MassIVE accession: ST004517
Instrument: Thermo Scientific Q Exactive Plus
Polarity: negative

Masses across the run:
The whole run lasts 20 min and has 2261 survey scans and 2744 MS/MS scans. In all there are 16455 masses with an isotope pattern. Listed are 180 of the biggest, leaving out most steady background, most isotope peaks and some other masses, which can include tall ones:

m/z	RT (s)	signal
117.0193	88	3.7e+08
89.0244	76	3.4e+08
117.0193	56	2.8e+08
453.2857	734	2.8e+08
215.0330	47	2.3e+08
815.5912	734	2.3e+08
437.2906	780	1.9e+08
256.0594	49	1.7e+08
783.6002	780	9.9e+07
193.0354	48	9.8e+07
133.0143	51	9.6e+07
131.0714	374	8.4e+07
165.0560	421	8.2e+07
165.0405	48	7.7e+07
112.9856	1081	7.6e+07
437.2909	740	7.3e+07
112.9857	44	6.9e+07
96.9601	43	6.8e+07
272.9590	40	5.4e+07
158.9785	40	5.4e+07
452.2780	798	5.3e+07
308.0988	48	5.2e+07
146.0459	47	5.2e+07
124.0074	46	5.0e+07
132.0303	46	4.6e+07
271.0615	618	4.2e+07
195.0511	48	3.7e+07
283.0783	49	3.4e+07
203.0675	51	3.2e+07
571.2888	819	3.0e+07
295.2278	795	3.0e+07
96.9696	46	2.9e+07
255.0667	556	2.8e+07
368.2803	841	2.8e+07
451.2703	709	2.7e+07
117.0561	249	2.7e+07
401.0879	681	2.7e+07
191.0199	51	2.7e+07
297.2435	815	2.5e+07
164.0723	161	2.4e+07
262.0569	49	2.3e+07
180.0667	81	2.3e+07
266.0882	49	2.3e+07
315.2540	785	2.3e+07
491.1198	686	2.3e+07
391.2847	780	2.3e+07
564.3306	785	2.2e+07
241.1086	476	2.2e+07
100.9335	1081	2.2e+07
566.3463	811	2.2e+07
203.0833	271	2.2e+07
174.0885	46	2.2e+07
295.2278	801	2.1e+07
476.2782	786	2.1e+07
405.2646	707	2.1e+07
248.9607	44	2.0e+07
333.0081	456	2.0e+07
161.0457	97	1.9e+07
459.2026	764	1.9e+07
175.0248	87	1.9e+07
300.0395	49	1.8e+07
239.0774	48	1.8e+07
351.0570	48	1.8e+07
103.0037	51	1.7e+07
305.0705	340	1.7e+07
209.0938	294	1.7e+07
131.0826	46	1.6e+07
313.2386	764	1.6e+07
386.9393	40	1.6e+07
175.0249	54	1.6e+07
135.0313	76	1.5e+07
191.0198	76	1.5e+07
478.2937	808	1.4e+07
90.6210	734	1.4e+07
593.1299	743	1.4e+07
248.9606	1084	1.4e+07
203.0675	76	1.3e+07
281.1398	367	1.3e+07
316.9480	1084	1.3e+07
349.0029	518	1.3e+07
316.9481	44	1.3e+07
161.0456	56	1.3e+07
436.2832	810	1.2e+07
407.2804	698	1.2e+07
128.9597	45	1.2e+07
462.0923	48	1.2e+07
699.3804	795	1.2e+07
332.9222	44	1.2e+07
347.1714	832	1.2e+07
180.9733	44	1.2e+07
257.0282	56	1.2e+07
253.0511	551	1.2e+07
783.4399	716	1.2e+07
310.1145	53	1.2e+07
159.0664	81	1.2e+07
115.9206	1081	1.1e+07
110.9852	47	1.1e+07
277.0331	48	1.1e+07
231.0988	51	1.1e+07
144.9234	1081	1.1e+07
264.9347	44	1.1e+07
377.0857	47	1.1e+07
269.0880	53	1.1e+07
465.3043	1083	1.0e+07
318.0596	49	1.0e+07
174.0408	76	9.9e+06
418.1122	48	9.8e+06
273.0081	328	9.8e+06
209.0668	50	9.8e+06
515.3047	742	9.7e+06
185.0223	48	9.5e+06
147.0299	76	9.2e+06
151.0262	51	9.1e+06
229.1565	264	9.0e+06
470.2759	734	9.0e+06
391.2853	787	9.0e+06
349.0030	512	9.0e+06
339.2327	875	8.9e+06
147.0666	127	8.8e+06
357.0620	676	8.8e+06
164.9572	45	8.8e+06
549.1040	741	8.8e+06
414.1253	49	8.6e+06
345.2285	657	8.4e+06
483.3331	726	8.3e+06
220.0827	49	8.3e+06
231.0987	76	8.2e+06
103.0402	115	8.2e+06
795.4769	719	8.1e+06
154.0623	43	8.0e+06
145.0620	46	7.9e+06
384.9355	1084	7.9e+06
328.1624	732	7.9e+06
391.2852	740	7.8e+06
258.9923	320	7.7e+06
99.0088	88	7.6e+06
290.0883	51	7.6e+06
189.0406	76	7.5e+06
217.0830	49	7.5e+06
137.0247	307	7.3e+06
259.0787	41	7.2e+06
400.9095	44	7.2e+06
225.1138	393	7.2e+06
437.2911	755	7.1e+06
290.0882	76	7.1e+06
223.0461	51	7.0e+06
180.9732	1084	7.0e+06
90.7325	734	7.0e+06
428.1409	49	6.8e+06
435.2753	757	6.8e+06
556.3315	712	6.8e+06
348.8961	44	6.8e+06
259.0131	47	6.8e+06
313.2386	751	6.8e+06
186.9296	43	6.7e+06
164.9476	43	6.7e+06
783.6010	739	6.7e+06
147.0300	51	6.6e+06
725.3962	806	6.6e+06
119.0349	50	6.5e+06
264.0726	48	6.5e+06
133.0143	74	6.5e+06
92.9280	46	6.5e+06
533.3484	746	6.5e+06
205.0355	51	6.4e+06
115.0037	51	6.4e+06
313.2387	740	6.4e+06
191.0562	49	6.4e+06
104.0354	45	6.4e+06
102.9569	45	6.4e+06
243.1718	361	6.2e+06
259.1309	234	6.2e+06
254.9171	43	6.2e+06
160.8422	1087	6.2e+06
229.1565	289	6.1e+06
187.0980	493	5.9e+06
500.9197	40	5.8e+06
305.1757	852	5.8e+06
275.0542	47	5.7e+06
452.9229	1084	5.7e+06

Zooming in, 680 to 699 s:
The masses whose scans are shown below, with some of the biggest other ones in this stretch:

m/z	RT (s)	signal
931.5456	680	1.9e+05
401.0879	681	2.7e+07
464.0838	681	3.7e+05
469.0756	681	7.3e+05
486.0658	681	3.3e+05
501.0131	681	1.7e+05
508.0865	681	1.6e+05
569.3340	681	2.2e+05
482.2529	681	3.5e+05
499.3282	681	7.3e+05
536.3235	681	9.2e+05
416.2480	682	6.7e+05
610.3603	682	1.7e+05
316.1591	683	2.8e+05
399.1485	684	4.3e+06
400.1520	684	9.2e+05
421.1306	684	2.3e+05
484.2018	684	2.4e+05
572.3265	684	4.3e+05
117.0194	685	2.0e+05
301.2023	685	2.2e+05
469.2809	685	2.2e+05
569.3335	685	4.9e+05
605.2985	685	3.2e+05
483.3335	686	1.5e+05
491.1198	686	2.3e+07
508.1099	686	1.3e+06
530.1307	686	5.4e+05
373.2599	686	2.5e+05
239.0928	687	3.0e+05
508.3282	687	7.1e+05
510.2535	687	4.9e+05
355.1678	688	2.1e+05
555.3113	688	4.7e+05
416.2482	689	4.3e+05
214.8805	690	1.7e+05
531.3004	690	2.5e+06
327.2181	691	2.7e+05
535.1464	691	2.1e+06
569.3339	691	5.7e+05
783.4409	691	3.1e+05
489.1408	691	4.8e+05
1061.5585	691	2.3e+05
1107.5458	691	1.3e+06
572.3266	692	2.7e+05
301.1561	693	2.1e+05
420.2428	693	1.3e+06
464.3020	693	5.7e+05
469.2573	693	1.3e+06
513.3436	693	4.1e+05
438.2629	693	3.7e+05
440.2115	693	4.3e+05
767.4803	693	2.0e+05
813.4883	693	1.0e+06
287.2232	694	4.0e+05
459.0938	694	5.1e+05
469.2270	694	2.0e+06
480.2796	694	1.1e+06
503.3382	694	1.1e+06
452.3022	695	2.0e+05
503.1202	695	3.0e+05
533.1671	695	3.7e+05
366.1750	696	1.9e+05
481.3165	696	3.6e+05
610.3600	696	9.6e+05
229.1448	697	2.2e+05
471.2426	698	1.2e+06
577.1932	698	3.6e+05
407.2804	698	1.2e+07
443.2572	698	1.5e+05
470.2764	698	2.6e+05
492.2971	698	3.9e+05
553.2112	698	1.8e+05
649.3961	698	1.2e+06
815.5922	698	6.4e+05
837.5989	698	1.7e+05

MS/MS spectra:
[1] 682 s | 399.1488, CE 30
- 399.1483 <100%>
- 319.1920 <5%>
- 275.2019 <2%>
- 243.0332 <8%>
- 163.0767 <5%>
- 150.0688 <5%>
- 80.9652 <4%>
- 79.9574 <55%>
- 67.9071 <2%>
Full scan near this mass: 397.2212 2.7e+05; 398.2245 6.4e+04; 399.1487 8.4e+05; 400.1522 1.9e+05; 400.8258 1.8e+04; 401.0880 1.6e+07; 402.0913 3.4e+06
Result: C19H27O7S-; most likely C19H28O7S as [M-H]-. No structure assigned. Likely class: Benzopyrans.
Possible structures for C19H28O7S [M-H]- (probability):
Cc1c(C)c2c(c(C)c1OS(=O)(=O)O)CCC(C)(CCCC(C)C(=O)O)O2 (in silico), p=0.23
something else, p=0.77
Peaks:
m/z 399.1483 C19H27O7S- precursor
m/z 319.1920 C19H27O4-
m/z 243.0332 C10H11O5S-
m/z 163.0767 C10H11O2-
m/z 80.9652 HO3S-

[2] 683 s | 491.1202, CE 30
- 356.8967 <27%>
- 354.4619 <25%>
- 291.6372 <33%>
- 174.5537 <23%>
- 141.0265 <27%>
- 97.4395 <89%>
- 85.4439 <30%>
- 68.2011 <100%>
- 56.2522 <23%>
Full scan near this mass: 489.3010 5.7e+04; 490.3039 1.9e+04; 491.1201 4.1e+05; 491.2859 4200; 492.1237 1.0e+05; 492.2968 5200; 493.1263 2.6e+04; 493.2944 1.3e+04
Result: Best ion formula, uncertain: C23H23O12-. This scan alone may not settle the call. Much of the strong signal is not assigned to this ion.

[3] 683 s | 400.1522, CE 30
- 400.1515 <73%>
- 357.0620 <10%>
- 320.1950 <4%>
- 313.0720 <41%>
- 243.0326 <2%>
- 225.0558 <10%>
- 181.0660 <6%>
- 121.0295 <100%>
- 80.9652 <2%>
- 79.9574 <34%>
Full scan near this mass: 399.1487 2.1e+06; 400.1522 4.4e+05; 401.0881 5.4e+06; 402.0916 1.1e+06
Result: C19H27O7S-; most likely C19H28O7S as [M-H]-. No structure assigned. Likely class: Benzopyrans. The selected precursor is its M+1 isotope peak.

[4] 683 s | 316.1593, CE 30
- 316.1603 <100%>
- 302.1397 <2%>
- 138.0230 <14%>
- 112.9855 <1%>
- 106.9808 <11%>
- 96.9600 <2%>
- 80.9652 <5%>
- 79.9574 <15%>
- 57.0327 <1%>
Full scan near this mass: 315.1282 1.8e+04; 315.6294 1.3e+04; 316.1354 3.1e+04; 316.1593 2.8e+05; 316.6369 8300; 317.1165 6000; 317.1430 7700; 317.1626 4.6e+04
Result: C15H26NO4S-; most likely C15H27NO4S as [M-H]-. No structure assigned.
Peaks:
m/z 316.1603 C15H26NO4S- precursor
m/z 138.0230 C3H8NO3S-
m/z 106.9808 C2H3O3S-
m/z 96.9600 HO4S-
m/z 80.9652 HO3S-

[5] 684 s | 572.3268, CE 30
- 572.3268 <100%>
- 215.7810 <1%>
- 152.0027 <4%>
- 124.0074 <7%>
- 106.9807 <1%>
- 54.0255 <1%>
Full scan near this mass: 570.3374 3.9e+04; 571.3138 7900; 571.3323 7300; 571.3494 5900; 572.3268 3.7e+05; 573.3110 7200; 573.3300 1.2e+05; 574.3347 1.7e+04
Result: Tentative formulas, best first: C29H50NO8S-, score 0.60. The first would be C29H51NO8S as [M-H]-. Under C29H50NO8S-: fragments: 152.0027 C3H6NO4S-, 124.0074 C2H6NO3S-, 106.9807 C2H3O3S-. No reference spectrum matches.

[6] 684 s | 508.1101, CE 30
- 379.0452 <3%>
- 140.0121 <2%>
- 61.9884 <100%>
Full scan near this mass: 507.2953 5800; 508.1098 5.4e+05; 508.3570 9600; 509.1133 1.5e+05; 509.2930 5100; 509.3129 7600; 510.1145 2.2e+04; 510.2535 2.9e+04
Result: Tentative formulas, best first: C26H24NO6P2-, score 0.31; C14H28N3O13P2-, score 0.12. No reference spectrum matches.

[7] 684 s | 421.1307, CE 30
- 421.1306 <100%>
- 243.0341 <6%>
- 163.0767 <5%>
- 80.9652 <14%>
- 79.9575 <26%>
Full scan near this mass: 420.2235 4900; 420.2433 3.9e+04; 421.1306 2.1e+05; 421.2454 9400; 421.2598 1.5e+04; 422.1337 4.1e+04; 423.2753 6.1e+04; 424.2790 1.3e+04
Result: Appears at about the same time as scan 1, and together they fit one molecule, C19H28O7S, as [M-H]- there and [M+Na-2H]- here. So this ion is probably C19H26NaO7S-.
Peaks:
m/z 421.1306 C19H26NaO7S- precursor
m/z 243.0341 C10H11O5S-
m/z 163.0767 C10H11O2-
m/z 80.9652 HO3S-

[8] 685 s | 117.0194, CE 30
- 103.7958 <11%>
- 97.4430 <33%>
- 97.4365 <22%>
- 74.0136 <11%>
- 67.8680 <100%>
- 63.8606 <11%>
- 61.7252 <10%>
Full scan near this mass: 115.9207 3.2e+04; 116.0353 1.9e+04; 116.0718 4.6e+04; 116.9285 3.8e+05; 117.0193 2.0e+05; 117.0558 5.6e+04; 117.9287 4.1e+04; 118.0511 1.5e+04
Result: Ion formula C4H5O4-; adduct and structure open. May be an in-source fragment. Much of the strong signal is not assigned to this ion. The spectrum may be mixed.

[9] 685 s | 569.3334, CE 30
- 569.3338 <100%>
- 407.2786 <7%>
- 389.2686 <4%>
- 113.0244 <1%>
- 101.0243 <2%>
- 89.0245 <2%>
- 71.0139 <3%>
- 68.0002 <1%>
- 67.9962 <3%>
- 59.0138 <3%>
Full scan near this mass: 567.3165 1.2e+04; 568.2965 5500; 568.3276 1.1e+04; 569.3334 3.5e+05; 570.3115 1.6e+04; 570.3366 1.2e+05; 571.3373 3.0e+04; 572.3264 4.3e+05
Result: C30H49O10-; most likely C30H50O10 as [M-H]-. No structure assigned. Likely class: Steroids and steroid derivatives.
Possible structures for C30H50O10 [M-H]- (probability):
CC(CCC(=O)O)C1CCC2C3C(O)CC4CC(OC5OC(CO)C(O)C(O)C5O)CCC4(C)C3CC(O)C12C, p=0.17
CC(CCC(=O)O)C1CCC2C3C(O)C(O)C4CC(OC5OC(CO)C(O)C(O)C5O)CCC4(C)C3CCC12C, p=0.09
CC(CCC(=O)O)C1CCC2C3C(O)CC4CC(O)CCC4(C)C3CC(OC3OC(CO)C(O)C(O)C3O)C12C (in silico), p=0.04
something else, p=0.70
Peaks:
m/z 569.3338 C30H49O10- precursor
m/z 407.2786 C24H39O5-
m/z 389.2686 C24H37O4-
m/z 113.0244 C5H5O3-
m/z 101.0243 C4H5O3-
m/z 89.0245 C3H5O3-
m/z 71.0139 C3H3O2-
m/z 59.0138 C2H3O2-

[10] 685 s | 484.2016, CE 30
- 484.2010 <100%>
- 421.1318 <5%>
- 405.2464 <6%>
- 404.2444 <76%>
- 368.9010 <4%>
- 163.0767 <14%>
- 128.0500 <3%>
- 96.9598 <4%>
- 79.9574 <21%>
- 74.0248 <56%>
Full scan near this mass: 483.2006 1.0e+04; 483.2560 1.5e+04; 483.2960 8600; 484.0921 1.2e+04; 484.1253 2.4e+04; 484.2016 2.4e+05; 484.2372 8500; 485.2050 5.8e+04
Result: Mass differences fit SO3 to 404.2444. Tentative formulas, best first: C23H34NO8S-, score 0.53. The first would be C23H35NO8S as [M-H]-. Under C23H34NO8S-: fragment formulas: 421.1318 C21H25O7S-, 404.2444 C23H34NO5-, 163.0767 C10H11O2-, 128.0500 C9H6N-, 96.9598 HO4S-, 74.0248 C2H4NO2-. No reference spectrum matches.

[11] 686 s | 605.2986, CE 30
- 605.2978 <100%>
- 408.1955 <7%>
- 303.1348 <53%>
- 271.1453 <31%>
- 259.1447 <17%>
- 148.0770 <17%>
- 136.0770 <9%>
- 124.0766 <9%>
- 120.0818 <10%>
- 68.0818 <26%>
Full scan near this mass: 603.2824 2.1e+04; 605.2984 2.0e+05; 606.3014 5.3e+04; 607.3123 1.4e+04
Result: Best ion formula, uncertain: C30H46NaO11-. Another ion of the same compound would help confirm this.

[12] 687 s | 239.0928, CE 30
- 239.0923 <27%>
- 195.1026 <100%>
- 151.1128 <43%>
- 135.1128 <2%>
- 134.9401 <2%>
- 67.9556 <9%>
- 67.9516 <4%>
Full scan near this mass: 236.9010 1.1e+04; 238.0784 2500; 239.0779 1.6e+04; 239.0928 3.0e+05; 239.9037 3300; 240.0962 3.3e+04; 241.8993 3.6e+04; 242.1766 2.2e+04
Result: [M-H]- of C12H16O5; best candidate, uncertain: CMPF, CCCc1oc(CCC(=O)O)c(C(=O)O)c1C.
Possible structures for C12H16O5 [M-H]- (probability):
CMPF, CCCc1oc(CCC(=O)O)c(C(=O)O)c1C, p=0.61
5-(2-carboxyethyl)-3-methyl-4-propylfuran-2-carboxylic acid, CCCc1c(CCC(=O)O)oc(C(=O)O)c1C, p=0.07
3,4-dimethyl-5-carboxyethyl-2-furanpropanoic acid, Cc1c(CCC(=O)O)oc(CCC(=O)O)c1C, p=0.07
2-(2-carboxyethyl)-5-methyl-4-propylfuran-3-carboxylic acid, CCCc1c(C)oc(CCC(=O)O)c1C(=O)O, p=0.03
something else, p=0.22
Peaks:
m/z 239.0923 C12H15O5- precursor
m/z 195.1026 C11H15O3-
m/z 151.1128 C10H15O-

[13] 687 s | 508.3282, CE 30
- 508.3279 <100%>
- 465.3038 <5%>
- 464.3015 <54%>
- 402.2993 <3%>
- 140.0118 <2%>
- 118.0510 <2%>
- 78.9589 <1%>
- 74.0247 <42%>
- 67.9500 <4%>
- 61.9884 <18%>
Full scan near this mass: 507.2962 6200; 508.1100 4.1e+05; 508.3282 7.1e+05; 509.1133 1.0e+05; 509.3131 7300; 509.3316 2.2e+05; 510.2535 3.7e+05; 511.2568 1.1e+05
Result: [M-H]- of C28H47NO7. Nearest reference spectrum Thr-CA, CC(O)C(NC(=O)CCC(C)C1CCC2C3C(O)CC4CC(O)CCC4(C)C3CC(O)C12C)C(=O)O; the fit is partial, so an isomer is as likely.
Peaks:
m/z 508.3279 C28H46NO7- precursor
m/z 464.3015 C26H42NO6-
m/z 118.0510 C4H8NO3-
m/z 74.0247 C2H4NO2-

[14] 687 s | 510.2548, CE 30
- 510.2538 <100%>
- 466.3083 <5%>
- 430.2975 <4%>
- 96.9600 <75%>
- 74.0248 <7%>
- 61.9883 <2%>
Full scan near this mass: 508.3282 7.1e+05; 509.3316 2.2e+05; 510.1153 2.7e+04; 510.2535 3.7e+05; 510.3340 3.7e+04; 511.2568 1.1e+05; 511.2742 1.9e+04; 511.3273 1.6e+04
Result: C26H40NO7S-; most likely C26H41NO7S as [M-H]-. No structure assigned.
Possible structures for C26H41NO7S [M-H]- (probability):
CC(CCC(=O)NCC(=O)O)C1CCC2C3CC=C4CC(OS(=O)(=O)O)CCC4(C)C3CCC12C, p=0.49
something else, p=0.51
Peaks:
m/z 510.2538 C26H40NO7S- precursor
m/z 430.2975 C26H40NO4-
m/z 96.9600 HO4S-
m/z 74.0248 C2H4NO2-

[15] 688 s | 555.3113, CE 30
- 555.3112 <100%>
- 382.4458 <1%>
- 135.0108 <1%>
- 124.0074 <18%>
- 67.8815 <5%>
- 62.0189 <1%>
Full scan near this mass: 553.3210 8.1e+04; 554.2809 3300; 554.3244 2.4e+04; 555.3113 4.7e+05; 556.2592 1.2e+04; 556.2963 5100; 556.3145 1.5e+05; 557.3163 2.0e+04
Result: Tentatively CC(CCC(=O)NCC(=O)NCCS(=O)(=O)O)C1CCC2C3CCC4CC(O)CCC4(C)C3CC(O)C12C or a related isomer (C28H48N2O7S, [M-H]-).
Possible structures for C28H48N2O7S [M-H]- (probability):
CC(CCC(=O)NCC(=O)NCCS(=O)(=O)O)C1CCC2C3CCC4CC(O)CCC4(C)C3CC(O)C12C, p=0.47
something else, p=0.53
Peaks:
m/z 555.3112 C28H47N2O7S- precursor
m/z 124.0074 C2H6NO3S-

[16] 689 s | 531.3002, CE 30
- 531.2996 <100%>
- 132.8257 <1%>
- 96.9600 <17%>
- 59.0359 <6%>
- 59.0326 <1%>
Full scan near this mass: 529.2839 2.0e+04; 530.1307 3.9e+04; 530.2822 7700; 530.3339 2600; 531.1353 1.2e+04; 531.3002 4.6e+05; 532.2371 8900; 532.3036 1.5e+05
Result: C27H47O8S-; most likely C27H48O8S as [M-H]-. No structure assigned. Likely class: Steroids and steroid derivatives.
Possible structures for C27H48O8S [M-H]- (probability):
CC(C)C(O)CCC(C)C1CC(OS(=O)(=O)O)C2C3CC(O)C4(O)CC(O)CCC4(C)C3CCC12C, p=0.15
5b-Cyprinol sulfate, CC(CCCC(CO)COS(=O)(=O)O)C1CCC2C3C(O)CC4CC(O)CCC4(C)C3CC(O)C12C, p=0.09
CC(C)CCCC(C)C1C(OS(=O)(=O)O)C(O)C2C3CC(O)C4(O)CC(O)CCC4(C)C3CCC21C, p=0.07
CC(CCCC(C)C1CC(O)C2C3CC(O)C4(O)CC(O)CCC4(C)C3CCC12C)COS(=O)(=O)O, p=0.04
CC(CO)CCCC(C)C1CC(OS(=O)(=O)O)C2C3CC(O)C4(O)CC(O)CCC4(C)C3CCC12C, p=0.04
something else, p=0.61
Peaks:
m/z 531.2996 C27H47O8S- precursor
m/z 96.9600 HO4S-

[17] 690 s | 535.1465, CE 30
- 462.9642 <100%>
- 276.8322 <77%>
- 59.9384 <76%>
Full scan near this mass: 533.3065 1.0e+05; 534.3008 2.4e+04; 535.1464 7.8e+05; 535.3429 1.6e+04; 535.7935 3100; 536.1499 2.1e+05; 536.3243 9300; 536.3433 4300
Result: Best ion formula, uncertain: C25H27O13-. This scan alone may not settle the call.

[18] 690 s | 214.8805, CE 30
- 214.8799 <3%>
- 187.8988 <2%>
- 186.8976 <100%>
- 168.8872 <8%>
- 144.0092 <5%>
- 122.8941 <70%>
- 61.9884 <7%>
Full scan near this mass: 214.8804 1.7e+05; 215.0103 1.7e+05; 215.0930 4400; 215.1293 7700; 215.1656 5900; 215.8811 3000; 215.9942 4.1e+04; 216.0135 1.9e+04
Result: Reads as inorganic or metal-containing ion. The spectrum may be mixed.

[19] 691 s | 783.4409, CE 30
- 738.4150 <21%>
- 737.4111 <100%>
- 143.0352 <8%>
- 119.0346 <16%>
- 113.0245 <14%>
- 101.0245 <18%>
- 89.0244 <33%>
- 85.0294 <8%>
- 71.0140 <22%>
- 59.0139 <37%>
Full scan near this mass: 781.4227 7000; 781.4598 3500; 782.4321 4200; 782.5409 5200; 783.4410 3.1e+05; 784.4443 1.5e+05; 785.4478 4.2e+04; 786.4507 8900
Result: No confident formula. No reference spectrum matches.

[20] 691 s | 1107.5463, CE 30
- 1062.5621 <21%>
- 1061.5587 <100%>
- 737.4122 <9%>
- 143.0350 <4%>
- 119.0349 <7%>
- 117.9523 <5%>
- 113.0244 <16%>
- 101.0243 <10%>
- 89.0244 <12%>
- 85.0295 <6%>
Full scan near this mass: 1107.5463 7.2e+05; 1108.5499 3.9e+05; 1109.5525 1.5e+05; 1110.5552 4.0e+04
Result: No confident formula. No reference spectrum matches.

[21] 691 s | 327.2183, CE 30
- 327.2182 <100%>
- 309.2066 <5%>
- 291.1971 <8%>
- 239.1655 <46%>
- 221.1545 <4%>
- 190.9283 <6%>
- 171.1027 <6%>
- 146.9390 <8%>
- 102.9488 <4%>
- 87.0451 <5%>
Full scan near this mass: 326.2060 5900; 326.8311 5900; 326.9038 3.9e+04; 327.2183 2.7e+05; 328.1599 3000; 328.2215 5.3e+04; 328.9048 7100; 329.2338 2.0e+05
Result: A weak lead: FA 18:2;O3, C18H32O5, [M-H]-.
Peaks:
m/z 327.2182 C18H31O5- precursor
m/z 309.2066 C18H29O4-
m/z 291.1971 C18H27O3-
m/z 239.1655 C14H23O3-
m/z 221.1545 C14H21O2-
m/z 171.1027 C9H15O3-
m/z 87.0451 C4H7O2-

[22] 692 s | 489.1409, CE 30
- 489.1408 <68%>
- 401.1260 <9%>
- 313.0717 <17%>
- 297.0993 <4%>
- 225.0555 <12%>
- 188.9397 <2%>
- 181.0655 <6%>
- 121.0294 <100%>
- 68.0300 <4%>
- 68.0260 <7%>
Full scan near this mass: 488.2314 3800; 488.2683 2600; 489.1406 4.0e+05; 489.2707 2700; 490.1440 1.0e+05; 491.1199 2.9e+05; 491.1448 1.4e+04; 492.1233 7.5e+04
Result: Ion formula C24H25O11-; adduct and structure open.
Possible structures for C24H26O11 [M-H]- (probability):
O=C(OCCO)c1ccc(C(=O)OCCOC(=O)c2ccc(C(=O)OCCOCCO)cc2)cc1, p=0.13
something else, p=0.87
Peaks:
m/z 489.1408 C24H25O11- precursor
m/z 401.1260 C21H21O8-
m/z 313.0717 C17H13O6-
m/z 297.0993 C14H17O7-
m/z 225.0555 C14H9O3-
m/z 181.0655 C13H9O-
m/z 121.0294 C7H5O2-

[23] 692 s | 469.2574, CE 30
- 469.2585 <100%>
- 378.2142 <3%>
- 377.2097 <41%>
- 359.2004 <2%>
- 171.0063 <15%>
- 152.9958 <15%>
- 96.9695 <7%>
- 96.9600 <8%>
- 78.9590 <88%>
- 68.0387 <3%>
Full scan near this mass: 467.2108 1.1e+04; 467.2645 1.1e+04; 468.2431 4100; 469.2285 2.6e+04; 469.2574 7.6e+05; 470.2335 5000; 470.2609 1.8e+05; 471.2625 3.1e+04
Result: A weak lead: LPG 15:0, C21H43O9P, [M-H]-.
Peaks:
m/z 469.2585 C21H42O9P- precursor
m/z 377.2097 C18H34O6P-
m/z 171.0063 C3H8O6P-
m/z 152.9958 C3H6O5P-
m/z 96.9695 H2O4P-
m/z 78.9590 O3P-

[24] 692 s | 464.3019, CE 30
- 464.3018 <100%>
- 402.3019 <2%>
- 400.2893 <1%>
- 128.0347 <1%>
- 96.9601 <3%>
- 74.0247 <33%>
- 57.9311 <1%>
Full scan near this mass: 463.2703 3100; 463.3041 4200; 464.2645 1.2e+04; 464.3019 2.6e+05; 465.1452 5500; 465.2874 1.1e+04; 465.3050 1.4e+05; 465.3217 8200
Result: C26H42NO6-; most likely C26H43NO6 as [M-H]-. No structure assigned.
Possible structures for C26H43NO6 [M-H]- (probability):
glycohyocholic acid, CC(CCC(=O)NCC(=O)O)C1CCC2C3C(O)C(O)C4CC(O)CCC4(C)C3CCC12C, p=0.16
glycocholic acid, CC(CCC(=O)NCC(=O)O)C1CCC2C3C(O)CC4CC(O)CCC4(C)C3CC(O)C12C, p=0.15
CC(CCC(=O)NCC(=O)O)C1CCC2C3(O)CCC4CC(O)CCC4(C)C3CC(O)C12C, p=0.03
something else, p=0.66
Peaks:
m/z 464.3018 C26H42NO6- precursor
m/z 402.3019 C25H40NO3-
m/z 74.0247 C2H4NO2-

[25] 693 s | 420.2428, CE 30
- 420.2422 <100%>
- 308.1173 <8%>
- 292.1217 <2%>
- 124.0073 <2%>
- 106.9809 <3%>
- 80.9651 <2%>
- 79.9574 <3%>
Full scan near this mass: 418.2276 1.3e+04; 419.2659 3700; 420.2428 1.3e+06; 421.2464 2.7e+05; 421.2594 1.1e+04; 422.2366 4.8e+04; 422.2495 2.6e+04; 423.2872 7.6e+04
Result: A weak lead: FA 18:1;O2 amide of taurine, C20H39NO6S, [M-H]-.
Peaks:
m/z 420.2422 C20H38NO6S- precursor
m/z 308.1173 C12H22NO6S-
m/z 292.1217 C12H22NO5S-
m/z 124.0073 C2H6NO3S-
m/z 106.9809 C2H3O3S-
m/z 80.9651 HO3S-

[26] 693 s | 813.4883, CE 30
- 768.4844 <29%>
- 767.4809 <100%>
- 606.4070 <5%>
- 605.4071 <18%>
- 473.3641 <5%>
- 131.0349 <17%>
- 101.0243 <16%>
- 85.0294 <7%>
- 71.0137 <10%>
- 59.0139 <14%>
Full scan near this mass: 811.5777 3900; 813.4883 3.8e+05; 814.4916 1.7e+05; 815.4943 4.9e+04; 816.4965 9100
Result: Mass differences fit CH2O2 to 767.4809. No confident formula. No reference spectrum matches.

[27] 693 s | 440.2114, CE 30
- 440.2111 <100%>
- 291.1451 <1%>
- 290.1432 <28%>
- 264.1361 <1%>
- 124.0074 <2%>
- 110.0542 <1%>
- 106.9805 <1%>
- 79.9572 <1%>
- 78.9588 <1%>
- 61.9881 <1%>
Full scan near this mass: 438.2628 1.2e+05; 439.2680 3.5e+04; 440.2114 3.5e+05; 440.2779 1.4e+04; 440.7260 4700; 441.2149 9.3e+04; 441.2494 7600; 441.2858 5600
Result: Tentative formulas, best first: C22H34NO6S-, score 0.63. The first would be C22H35NO6S as [M-H]-. Under C22H34NO6S-: fragments: 290.1432 C13H24NO4S-, 124.0074 C2H6NO3S-. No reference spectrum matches.

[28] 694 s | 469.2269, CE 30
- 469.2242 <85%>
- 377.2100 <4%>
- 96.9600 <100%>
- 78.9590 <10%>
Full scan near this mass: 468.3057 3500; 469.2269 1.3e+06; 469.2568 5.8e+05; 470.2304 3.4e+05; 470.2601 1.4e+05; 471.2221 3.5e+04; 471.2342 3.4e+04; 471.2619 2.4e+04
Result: C24H37O7S-; most likely C24H38O7S as [M-H]-. No structure assigned. Likely class: Steroids and steroid derivatives. This scan alone may not settle the call.
Peaks:
m/z 469.2242 C24H37O7S- precursor
m/z 96.9600 HO4S-

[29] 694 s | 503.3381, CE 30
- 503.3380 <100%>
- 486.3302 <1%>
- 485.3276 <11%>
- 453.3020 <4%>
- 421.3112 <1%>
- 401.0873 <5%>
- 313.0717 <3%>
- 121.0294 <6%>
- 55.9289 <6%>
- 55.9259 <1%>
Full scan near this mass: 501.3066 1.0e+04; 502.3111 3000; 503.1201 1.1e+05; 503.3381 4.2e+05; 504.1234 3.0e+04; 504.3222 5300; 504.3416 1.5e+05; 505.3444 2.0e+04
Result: C30H47O6-; most likely C30H48O6 as [M-H]-. No structure assigned.
Possible structures for C30H48O6 [M-H]- (probability):
Myrianthic acid, CC1CCC2(C(=O)O)CCC3(C)C(=CCC4C5(C)CC(O)C(O)C(C)(CO)C5CCC43C)C2C1(C)O, p=0.36
Roxburic acid, CC1CCC2(C(=O)O)CCC3(C)C(=CCC4C5(C)CC(O)C(O)C(C)(C)C5CC(O)C43C)C2C1(C)O, p=0.07
something else, p=0.57
Peaks:
m/z 503.3380 C30H47O6- precursor
m/z 485.3276 C30H45O5-
m/z 453.3020 C29H41O4-
m/z 421.3112 C29H41O2-
m/z 121.0294 C7H5O2-

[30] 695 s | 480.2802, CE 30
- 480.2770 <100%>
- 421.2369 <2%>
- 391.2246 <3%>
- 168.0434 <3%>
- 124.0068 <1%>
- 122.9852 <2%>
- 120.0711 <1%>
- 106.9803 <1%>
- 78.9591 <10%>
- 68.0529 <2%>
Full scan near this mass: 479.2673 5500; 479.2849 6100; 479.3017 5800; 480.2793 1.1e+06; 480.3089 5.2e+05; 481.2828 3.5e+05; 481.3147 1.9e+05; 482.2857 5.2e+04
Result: Best ion formula, uncertain: C26H42NO5S-.

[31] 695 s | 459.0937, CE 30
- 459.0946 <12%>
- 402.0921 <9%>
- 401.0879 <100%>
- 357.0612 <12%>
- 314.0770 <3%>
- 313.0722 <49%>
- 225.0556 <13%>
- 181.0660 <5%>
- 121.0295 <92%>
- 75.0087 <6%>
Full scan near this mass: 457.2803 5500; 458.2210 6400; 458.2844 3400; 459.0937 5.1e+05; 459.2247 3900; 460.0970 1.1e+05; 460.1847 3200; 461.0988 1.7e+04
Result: C22H19O11-; most likely C22H20O11 as [M-H]-. No structure assigned.
Peaks:
m/z 459.0946 C22H19O11- precursor
m/z 401.0879 C20H17O9-
m/z 357.0612 C18H13O8-
m/z 313.0722 C17H13O6-
m/z 225.0556 C14H9O3-
m/z 181.0660 C13H9O-
m/z 121.0295 C7H5O2-
m/z 75.0087 C2H3O3-

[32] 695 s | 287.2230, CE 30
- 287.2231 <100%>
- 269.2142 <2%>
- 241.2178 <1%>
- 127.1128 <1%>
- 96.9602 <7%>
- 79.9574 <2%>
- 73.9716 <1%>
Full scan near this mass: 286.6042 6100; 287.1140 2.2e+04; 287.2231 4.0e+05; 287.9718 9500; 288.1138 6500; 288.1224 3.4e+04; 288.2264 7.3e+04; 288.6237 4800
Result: Best ion formula, uncertain: C16H31O4-.

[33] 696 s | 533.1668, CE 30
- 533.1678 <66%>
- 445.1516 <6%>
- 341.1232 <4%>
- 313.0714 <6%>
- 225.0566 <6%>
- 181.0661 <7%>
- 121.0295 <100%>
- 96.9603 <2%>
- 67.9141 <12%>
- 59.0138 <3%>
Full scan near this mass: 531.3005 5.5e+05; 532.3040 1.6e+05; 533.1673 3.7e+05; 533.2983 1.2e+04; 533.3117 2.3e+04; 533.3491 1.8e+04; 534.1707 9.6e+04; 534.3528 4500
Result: Ion formula C26H29O12-; adduct and structure open.
Peaks:
m/z 533.1678 C26H29O12- precursor
m/z 445.1516 C23H25O9-
m/z 313.0714 C17H13O6-
m/z 225.0566 C14H9O3-
m/z 181.0661 C13H9O-
m/z 121.0295 C7H5O2-

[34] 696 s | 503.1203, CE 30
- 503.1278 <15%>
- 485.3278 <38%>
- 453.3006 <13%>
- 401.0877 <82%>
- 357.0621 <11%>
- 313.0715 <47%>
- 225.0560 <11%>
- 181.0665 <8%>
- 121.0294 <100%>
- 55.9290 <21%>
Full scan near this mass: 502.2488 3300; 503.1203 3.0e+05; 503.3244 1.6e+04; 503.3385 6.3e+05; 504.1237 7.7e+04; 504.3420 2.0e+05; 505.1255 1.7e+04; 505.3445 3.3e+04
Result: Ion formula C24H23O12-; adduct and structure open.
Peaks:
m/z 401.0877 C20H17O9-
m/z 357.0621 C18H13O8-
m/z 313.0715 C17H13O6-
m/z 225.0560 C14H9O3-
m/z 181.0665 C13H9O-
m/z 121.0294 C7H5O2-

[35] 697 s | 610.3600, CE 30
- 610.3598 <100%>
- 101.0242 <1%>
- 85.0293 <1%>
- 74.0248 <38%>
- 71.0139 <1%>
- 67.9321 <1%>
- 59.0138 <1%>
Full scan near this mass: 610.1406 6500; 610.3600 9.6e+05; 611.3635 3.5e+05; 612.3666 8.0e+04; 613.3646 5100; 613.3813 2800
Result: C32H52NO10-; most likely C32H53NO10 as [M-H]-. No structure assigned. Likely class: Steroids and steroid derivatives.
Possible structures for C32H53NO10 [M-H]- (probability):
CC(CCC(=O)NCC(=O)O)C1CCC2C3CCC4CC(OC5OC(CO)C(O)C(O)C5O)CCC4(C)C3CC(O)C12C, p=0.29
CC(CCC(=O)NCC(=O)O)C1CCC2C3C(O)CC4CC(OC5OC(CO)C(O)C(O)C5O)CCC4(C)C3CCC12C (in silico), p=0.07
something else, p=0.64
Peaks:
m/z 610.3598 C32H52NO10- precursor
m/z 74.0248 C2H4NO2-

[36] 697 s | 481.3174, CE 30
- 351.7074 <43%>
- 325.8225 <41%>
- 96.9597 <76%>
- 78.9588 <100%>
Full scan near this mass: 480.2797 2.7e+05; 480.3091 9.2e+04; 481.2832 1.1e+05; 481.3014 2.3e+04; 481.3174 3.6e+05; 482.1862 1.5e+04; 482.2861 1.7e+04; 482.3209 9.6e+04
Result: Best ion formula, uncertain: C27H45O7-. This scan alone may not settle the call.

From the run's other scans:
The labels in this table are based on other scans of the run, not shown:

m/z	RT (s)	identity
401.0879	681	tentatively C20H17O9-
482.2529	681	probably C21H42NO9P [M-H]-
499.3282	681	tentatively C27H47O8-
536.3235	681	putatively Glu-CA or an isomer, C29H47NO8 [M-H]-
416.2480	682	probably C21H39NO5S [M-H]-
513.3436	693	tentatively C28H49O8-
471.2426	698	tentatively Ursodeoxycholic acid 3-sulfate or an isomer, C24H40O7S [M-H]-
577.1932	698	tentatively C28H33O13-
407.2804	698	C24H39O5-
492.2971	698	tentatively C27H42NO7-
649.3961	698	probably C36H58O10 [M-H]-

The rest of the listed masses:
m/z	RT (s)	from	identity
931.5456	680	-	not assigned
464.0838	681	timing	probably [M+NO3]- of the molecule that gives 401.0879 (tentatively C20H18O9)
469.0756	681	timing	probably [M-H+HCOONa]- of the molecule that gives 401.0879 (tentatively C20H18O9)
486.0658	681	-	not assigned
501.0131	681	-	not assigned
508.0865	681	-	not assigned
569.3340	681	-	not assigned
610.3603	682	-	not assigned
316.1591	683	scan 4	probably C15H27NO4S [M-H]-
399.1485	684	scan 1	probably C19H28O7S [M-H]-
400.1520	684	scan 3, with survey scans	probably an isotope peak of 399.1485
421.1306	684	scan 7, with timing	probably [M+Na-2H]- of the molecule that gives 399.1485 (C19H28O7S)
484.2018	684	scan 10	not assigned
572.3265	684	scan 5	not assigned
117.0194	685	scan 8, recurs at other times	probably C4H5O4- (the spectrum may be mixed) (perhaps background, or a peak's tail)
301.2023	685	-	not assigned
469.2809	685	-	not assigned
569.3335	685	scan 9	probably C30H50O10 [M-H]-
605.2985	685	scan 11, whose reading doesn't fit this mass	not assigned
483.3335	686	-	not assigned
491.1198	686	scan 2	tentatively C23H23O12- (the spectrum may be mixed)
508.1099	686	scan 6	not assigned
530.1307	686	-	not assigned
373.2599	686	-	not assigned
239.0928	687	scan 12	tentatively CMPF, C12H16O5 [M-H]-
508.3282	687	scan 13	tentatively Thr-CA or an isomer, C28H47NO7 [M-H]-
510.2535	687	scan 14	probably C26H41NO7S [M-H]-
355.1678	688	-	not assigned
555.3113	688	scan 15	tentatively CC(CCC(=O)NCC(=O)NCCS(=O)(=O)O)C1CCC2C3CCC4CC(O)CCC4(C)C3CC(O)C12C or an isomer, C28H48N2O7S [M-H]-
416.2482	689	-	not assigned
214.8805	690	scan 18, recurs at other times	probably an inorganic or metal-containing ion (perhaps background, or a peak's tail)
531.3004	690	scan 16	probably C27H48O8S [M-H]-
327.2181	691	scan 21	tentatively FA 18:2;O3, C18H32O5 [M-H]-
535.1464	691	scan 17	tentatively C25H27O13-
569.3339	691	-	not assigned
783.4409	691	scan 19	not assigned
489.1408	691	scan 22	C24H25O11-
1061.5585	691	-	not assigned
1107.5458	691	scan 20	not assigned
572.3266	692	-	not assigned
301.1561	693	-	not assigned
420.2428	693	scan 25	tentatively FA 18:1;O2 amide of taurine, C20H39NO6S [M-H]-
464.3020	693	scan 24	probably C26H43NO6 [M-H]-
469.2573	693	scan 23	tentatively LPG 15:0, C21H43O9P [M-H]-
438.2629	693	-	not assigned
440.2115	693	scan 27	not assigned
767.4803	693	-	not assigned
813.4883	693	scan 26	not assigned
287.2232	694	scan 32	tentatively C16H31O4-
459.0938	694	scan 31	probably C22H20O11 [M-H]-
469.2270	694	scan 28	probably C24H38O7S [M-H]-
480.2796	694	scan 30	tentatively C26H42NO5S-
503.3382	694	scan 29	probably C30H48O6 [M-H]-
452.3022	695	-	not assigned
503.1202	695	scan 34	C24H23O12-
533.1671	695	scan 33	C26H29O12-
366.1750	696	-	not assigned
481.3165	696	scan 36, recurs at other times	tentatively C27H45O7- (perhaps background, or a peak's tail)
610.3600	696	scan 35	probably C32H53NO10 [M-H]-
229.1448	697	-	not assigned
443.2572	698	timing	probably [M+Cl]- of the molecule that gives 407.2804 (C24H40O5)
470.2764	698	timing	probably [M+NO3]- of the molecule that gives 407.2804 (C24H40O5)
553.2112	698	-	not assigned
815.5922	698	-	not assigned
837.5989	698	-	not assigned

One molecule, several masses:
- At 681 s, 3 masses probably come from one molecule, C20H18O9: 401.0879 [M-H]-, 464.0838 [M+NO3]- and 469.0756 [M-H+HCOONa]-.
- At 684 s, 2 masses probably come from one molecule, C19H28O7S: 399.1485 [M-H]- and 421.1306 [M+Na-2H]-.
- At 698 s, 3 masses probably come from one molecule, C24H40O5: 407.2804 [M-H]-, 443.2572 [M+Cl]- and 470.2764 [M+NO3]-.